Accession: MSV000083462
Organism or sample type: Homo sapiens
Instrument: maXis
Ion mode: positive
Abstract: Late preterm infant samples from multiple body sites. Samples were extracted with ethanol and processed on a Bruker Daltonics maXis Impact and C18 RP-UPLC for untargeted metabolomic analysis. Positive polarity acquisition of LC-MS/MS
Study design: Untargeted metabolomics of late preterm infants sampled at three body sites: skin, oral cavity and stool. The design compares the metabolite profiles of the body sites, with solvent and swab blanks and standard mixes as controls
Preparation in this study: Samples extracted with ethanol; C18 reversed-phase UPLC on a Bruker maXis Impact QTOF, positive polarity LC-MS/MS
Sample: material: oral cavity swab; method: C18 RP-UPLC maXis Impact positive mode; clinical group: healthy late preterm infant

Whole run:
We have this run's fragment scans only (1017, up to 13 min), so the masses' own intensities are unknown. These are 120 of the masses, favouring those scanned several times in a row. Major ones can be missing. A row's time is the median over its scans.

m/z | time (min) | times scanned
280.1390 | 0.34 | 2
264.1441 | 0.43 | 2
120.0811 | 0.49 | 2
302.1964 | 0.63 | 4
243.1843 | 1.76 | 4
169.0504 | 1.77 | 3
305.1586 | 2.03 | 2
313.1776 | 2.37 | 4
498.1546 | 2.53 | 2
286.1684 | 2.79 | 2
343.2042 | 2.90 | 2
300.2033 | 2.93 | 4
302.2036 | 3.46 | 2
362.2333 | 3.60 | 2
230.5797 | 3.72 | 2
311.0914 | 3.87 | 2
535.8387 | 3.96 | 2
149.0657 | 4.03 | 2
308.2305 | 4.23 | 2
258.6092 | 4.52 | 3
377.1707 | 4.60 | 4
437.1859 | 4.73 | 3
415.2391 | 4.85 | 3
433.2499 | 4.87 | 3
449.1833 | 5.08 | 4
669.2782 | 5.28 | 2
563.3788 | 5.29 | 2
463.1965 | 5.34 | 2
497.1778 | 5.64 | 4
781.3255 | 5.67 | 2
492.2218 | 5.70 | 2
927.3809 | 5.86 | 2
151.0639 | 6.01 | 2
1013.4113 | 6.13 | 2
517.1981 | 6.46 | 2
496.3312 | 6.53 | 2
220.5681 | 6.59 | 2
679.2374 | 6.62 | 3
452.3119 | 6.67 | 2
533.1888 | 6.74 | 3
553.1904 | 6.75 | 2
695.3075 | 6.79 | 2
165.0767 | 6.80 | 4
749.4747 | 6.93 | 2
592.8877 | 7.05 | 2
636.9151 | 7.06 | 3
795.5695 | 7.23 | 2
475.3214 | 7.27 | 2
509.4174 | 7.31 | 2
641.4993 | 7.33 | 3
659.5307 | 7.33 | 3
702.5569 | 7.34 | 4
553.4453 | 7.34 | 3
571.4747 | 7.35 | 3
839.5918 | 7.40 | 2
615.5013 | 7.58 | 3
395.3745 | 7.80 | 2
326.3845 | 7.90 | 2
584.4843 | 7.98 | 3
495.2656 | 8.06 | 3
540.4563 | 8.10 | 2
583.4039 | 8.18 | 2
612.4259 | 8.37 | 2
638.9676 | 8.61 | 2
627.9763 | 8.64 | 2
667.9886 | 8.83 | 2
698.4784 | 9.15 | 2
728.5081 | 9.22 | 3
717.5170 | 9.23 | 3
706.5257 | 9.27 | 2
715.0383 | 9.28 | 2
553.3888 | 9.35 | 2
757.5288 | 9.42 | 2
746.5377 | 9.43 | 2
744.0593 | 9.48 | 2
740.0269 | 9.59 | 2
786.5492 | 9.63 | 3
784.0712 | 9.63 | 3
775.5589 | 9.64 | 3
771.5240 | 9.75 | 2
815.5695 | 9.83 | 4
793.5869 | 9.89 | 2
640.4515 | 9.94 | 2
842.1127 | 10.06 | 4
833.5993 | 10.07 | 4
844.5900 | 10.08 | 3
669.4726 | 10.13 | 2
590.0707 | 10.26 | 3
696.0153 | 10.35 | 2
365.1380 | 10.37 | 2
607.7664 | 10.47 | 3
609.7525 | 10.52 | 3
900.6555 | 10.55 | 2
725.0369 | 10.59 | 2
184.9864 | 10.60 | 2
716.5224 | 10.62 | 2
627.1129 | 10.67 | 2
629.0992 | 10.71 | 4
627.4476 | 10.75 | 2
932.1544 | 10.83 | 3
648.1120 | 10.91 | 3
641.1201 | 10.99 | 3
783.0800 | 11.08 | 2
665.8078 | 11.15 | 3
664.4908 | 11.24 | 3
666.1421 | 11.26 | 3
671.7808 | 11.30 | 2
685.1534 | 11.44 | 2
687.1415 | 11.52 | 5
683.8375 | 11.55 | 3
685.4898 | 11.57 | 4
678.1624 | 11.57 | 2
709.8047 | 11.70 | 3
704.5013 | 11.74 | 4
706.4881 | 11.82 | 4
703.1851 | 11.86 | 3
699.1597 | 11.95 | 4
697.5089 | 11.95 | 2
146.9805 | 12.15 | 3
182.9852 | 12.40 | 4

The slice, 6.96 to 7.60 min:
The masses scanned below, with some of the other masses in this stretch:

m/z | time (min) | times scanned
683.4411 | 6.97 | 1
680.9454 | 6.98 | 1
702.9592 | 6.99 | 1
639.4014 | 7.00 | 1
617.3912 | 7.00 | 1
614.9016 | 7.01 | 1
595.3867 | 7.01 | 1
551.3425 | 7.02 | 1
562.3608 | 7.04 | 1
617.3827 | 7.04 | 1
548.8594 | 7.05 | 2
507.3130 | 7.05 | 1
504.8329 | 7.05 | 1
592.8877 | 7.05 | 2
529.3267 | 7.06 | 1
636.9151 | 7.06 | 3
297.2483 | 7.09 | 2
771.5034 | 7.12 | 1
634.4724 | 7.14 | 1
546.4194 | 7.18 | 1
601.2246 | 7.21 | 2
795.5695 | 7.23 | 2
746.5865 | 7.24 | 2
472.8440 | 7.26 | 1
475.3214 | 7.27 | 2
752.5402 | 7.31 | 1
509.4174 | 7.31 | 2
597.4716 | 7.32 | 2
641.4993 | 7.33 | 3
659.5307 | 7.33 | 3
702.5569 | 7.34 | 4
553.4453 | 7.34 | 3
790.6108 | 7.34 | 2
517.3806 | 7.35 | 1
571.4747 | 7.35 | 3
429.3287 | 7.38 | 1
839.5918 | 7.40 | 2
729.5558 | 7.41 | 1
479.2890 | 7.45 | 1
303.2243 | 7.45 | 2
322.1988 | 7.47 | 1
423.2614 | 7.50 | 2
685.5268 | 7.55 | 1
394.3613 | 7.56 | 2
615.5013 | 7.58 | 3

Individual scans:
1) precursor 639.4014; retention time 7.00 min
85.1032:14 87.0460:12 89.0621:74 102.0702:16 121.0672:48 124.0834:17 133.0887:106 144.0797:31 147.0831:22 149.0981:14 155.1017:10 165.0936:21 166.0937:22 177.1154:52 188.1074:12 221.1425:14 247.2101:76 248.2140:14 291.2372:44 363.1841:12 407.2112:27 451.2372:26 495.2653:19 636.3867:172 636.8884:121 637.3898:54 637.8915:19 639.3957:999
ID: By mass alone: 87.0460 C4H7O2+, 85.1032 C6H13+. No confident formula. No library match.

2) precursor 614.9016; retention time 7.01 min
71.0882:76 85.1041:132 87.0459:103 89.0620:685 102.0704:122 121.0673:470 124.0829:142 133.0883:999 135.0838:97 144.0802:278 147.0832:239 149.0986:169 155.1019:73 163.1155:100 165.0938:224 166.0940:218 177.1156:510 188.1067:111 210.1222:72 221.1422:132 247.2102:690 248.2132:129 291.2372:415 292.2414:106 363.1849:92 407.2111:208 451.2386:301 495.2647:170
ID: By mass alone: 89.0620 C4H9O2+, 87.0459 C4H7O2+. Often a marker: 89.0620 (polyethylene glycol unit); isomers are possible. No confident formula. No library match.

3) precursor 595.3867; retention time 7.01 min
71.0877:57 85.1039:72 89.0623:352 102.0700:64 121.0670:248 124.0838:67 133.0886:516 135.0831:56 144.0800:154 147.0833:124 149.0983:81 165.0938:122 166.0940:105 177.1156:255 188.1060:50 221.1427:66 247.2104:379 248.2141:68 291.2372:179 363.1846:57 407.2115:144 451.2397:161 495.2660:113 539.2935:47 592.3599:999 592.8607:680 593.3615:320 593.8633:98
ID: Best ion formula, uncertain: C31H56NaO9+. A better scan would help confirm this.

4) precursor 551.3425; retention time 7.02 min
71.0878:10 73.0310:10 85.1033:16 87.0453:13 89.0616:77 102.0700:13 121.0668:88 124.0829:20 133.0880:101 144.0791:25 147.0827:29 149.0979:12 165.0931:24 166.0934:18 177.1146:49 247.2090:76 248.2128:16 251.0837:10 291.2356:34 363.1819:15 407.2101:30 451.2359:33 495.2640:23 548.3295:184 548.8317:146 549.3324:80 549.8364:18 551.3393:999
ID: By mass alone: 89.0616 C4H9O2+, 87.0453 C4H7O2+, 85.1033 C6H13+. Often a marker: 89.0616 (polyethylene glycol unit); isomers are possible. No confident formula. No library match.

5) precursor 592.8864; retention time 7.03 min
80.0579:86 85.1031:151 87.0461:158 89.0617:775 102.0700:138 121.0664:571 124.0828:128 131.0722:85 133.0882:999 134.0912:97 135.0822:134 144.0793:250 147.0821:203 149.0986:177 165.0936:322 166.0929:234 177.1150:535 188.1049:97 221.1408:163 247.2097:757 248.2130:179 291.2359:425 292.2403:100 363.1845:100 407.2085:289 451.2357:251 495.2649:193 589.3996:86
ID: By mass alone: 89.0617 C4H9O2+, 87.0461 C4H7O2+, 85.1031 C6H13+. Often a marker: 89.0617 (polyethylene glycol unit); isomers are possible. No confident formula. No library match.

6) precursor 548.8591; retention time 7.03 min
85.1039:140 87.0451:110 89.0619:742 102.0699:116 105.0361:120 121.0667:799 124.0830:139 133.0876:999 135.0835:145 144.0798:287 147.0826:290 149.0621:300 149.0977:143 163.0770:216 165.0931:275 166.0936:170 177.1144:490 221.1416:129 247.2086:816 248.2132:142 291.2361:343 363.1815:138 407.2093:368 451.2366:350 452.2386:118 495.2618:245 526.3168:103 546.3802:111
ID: By mass alone: 89.0619 C4H9O2+, 87.0451 C4H7O2+. Often a marker: 89.0619 (polyethylene glycol unit); isomers are possible. No confident formula. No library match.

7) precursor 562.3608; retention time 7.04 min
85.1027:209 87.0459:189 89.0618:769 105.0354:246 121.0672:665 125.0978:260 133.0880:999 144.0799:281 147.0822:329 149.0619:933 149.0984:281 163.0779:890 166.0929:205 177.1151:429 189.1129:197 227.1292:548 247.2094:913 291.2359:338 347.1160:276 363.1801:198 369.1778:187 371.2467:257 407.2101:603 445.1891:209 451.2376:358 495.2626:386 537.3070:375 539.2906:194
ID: By mass alone: 89.0618 C4H9O2+, 87.0459 C4H7O2+, 85.1027 C6H13+. Often a marker: 89.0618 (polyethylene glycol unit); isomers are possible. No confident formula. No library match.

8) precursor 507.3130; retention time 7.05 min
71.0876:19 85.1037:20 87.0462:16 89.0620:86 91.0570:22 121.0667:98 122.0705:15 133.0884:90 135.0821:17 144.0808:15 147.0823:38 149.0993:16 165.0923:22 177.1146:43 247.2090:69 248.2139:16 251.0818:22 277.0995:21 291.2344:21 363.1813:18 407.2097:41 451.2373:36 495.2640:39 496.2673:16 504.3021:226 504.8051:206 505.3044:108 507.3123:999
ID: By mass alone: 89.0620 C4H9O2+, 87.0462 C4H7O2+, 71.0876 C5H11+. Often a marker: 89.0620 (polyethylene glycol unit); isomers are possible. No confident formula. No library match.

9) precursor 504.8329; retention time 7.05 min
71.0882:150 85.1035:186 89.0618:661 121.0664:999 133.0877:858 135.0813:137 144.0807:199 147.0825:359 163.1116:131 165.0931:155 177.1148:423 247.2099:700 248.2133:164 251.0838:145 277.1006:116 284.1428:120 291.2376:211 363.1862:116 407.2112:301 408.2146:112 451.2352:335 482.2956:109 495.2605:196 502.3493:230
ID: By mass alone: 89.0618 C4H9O2+, 85.1035 C6H13+. Often a marker: 89.0618 (polyethylene glycol unit); isomers are possible. No confident formula. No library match.

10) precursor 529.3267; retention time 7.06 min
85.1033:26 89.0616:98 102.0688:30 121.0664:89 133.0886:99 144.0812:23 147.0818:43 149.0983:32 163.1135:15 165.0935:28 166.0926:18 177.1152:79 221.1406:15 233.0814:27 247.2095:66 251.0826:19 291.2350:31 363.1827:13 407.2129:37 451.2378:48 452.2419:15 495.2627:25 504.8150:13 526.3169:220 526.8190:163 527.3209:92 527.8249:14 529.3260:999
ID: Best ion formula, uncertain: C26H51NaO7P+. Another ion of the same compound would help confirm this.

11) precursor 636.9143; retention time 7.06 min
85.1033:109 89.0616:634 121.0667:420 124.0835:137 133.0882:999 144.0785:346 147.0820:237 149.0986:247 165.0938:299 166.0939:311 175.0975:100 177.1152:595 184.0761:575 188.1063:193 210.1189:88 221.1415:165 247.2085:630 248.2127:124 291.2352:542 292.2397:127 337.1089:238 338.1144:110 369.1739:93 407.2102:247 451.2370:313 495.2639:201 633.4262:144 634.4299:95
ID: By mass alone: 89.0616 C4H9O2+, 85.1033 C6H13+. Often a marker: 89.0616 (polyethylene glycol unit); isomers are possible. No confident formula. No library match.

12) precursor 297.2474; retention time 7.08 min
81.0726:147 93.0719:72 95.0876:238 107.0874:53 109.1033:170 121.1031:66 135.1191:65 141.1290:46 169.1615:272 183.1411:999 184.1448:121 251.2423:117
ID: Mass differences fit CH2O2 to 251.2423. By mass alone: 135.1191 C10H15+, 121.1031 C9H13+, 109.1033 C8H13+, 107.0874 C8H11+, 95.0876 C7H11+, 93.0719 C7H9+. No confident formula. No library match.

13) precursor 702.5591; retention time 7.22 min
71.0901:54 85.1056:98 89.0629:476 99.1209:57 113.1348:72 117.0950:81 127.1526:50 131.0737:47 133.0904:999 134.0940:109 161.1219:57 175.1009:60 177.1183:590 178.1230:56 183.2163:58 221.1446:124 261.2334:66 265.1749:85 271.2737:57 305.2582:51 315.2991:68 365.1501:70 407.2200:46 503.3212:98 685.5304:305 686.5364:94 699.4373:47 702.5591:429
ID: Mass differences fit NH3 to 685.5304. By mass alone: 113.1348 C8H17+. No confident formula. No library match.

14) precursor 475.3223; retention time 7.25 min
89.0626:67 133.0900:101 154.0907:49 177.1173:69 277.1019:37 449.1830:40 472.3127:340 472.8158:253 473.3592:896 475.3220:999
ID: Best ion formula, uncertain: C27H43N2O5+. The call may need more than this one scan. Some main peaks are unassigned, so the spectrum may be mixed.

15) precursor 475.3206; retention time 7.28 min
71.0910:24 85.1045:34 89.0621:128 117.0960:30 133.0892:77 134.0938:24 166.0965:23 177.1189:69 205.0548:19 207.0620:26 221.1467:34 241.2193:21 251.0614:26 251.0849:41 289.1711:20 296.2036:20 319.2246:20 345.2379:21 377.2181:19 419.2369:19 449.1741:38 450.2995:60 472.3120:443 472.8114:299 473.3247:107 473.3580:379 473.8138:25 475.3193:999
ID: Best ion formula, uncertain: C27H43N2O5+. The call may need more than this one scan. Some main peaks are unassigned, so the spectrum may be mixed.

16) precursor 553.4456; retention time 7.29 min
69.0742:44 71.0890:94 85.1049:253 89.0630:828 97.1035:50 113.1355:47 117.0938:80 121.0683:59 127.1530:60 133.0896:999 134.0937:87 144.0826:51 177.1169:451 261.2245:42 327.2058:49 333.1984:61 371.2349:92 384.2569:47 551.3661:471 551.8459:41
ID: Best ion formula, uncertain: C28H61N2O8+. Another ion of the same compound would help confirm this.

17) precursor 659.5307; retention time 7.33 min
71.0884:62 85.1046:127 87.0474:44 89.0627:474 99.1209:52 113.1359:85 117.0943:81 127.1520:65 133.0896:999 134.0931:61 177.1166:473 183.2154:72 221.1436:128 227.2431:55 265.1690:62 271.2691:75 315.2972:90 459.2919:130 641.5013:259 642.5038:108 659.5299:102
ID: Best ion formula, uncertain: C39H72NaO6+. The call may need more than this one scan. Some main peaks are unassigned, so the spectrum may be mixed.

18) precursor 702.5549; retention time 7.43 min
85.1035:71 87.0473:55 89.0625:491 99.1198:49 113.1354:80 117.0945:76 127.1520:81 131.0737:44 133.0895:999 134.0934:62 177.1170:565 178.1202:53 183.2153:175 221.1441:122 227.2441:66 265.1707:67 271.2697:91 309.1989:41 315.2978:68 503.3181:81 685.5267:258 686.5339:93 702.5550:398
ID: Mass differences fit NH3 to 685.5267. By mass alone: 85.1035 C6H13+. No confident formula. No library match.

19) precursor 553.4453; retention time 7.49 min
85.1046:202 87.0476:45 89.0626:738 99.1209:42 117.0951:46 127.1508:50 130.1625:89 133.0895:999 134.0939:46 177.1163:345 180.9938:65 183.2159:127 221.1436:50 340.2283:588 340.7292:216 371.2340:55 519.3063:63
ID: Best ion formula, uncertain: C28H61N2O8+. Another ion of the same compound would help confirm this. Some main peaks are unassigned, so the spectrum may be mixed.

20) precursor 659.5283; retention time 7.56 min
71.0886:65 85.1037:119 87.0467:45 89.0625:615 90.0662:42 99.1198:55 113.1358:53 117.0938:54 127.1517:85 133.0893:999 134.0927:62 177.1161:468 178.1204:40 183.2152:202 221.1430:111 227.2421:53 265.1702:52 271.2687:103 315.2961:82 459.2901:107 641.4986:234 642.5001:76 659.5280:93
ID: Best ion formula, uncertain: C39H72NaO6+. The call may need more than this one scan. Some main peaks are unassigned, so the spectrum may be mixed.

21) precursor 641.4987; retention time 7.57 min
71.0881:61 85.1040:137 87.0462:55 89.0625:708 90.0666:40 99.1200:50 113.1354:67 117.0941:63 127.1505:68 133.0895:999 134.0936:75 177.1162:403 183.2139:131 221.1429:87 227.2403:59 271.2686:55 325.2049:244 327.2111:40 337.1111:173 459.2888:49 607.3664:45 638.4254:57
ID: By mass alone: 127.1505 C9H19+, 87.0462 C4H7O2+. No confident formula. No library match.

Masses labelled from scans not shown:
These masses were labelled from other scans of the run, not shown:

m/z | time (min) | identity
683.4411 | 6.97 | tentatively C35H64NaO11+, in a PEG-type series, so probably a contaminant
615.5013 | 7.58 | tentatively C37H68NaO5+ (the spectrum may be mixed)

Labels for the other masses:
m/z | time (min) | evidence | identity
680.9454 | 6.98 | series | likely a PEG-type polymer or detergent, in a series with steps of C2H4O
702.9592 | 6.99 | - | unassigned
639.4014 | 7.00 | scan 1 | unassigned
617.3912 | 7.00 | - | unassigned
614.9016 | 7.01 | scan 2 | unassigned
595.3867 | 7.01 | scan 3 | tentatively C31H56NaO9+
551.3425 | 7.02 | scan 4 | unassigned
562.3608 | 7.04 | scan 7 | unassigned
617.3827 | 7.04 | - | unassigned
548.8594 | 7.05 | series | likely a PEG-type polymer or detergent, in a series with steps of C2H4O
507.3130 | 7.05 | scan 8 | unassigned
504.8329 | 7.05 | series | likely a PEG-type polymer or detergent, in a series with steps of C2H4O
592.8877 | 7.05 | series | likely a PEG-type polymer or detergent, in a series with steps of C2H4O
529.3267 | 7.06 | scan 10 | tentatively C26H51NaO7P+
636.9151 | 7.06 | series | likely a PEG-type polymer or detergent, in a series with steps of C2H4O
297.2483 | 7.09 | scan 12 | unassigned
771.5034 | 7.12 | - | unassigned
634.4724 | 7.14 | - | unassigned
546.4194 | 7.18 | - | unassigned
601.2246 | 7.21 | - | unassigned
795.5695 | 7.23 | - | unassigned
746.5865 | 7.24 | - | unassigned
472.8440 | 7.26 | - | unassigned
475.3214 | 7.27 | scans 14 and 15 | tentatively C27H43N2O5+ (the spectrum may be mixed)
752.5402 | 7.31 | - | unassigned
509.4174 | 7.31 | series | likely a PEG-type polymer or detergent, in a series with steps of C2H4O
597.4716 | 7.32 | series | likely a PEG-type polymer or detergent, in a series with steps of C2H4O
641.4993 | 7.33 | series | likely a PEG-type polymer or detergent, in a series with steps of C2H4O
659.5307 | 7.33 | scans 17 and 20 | tentatively C39H72NaO6+ (the spectrum may be mixed)
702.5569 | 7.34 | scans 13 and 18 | unassigned
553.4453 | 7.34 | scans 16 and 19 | tentatively C28H61N2O8+
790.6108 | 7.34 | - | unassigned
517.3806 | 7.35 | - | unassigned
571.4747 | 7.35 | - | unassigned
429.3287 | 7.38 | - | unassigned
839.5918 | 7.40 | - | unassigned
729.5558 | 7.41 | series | likely a PEG-type polymer or detergent, in a series with steps of C2H4O
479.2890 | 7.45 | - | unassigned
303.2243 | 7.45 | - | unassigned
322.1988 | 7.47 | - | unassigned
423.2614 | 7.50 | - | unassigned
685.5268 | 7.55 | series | likely a PEG-type polymer or detergent, in a series with steps of C2H4O
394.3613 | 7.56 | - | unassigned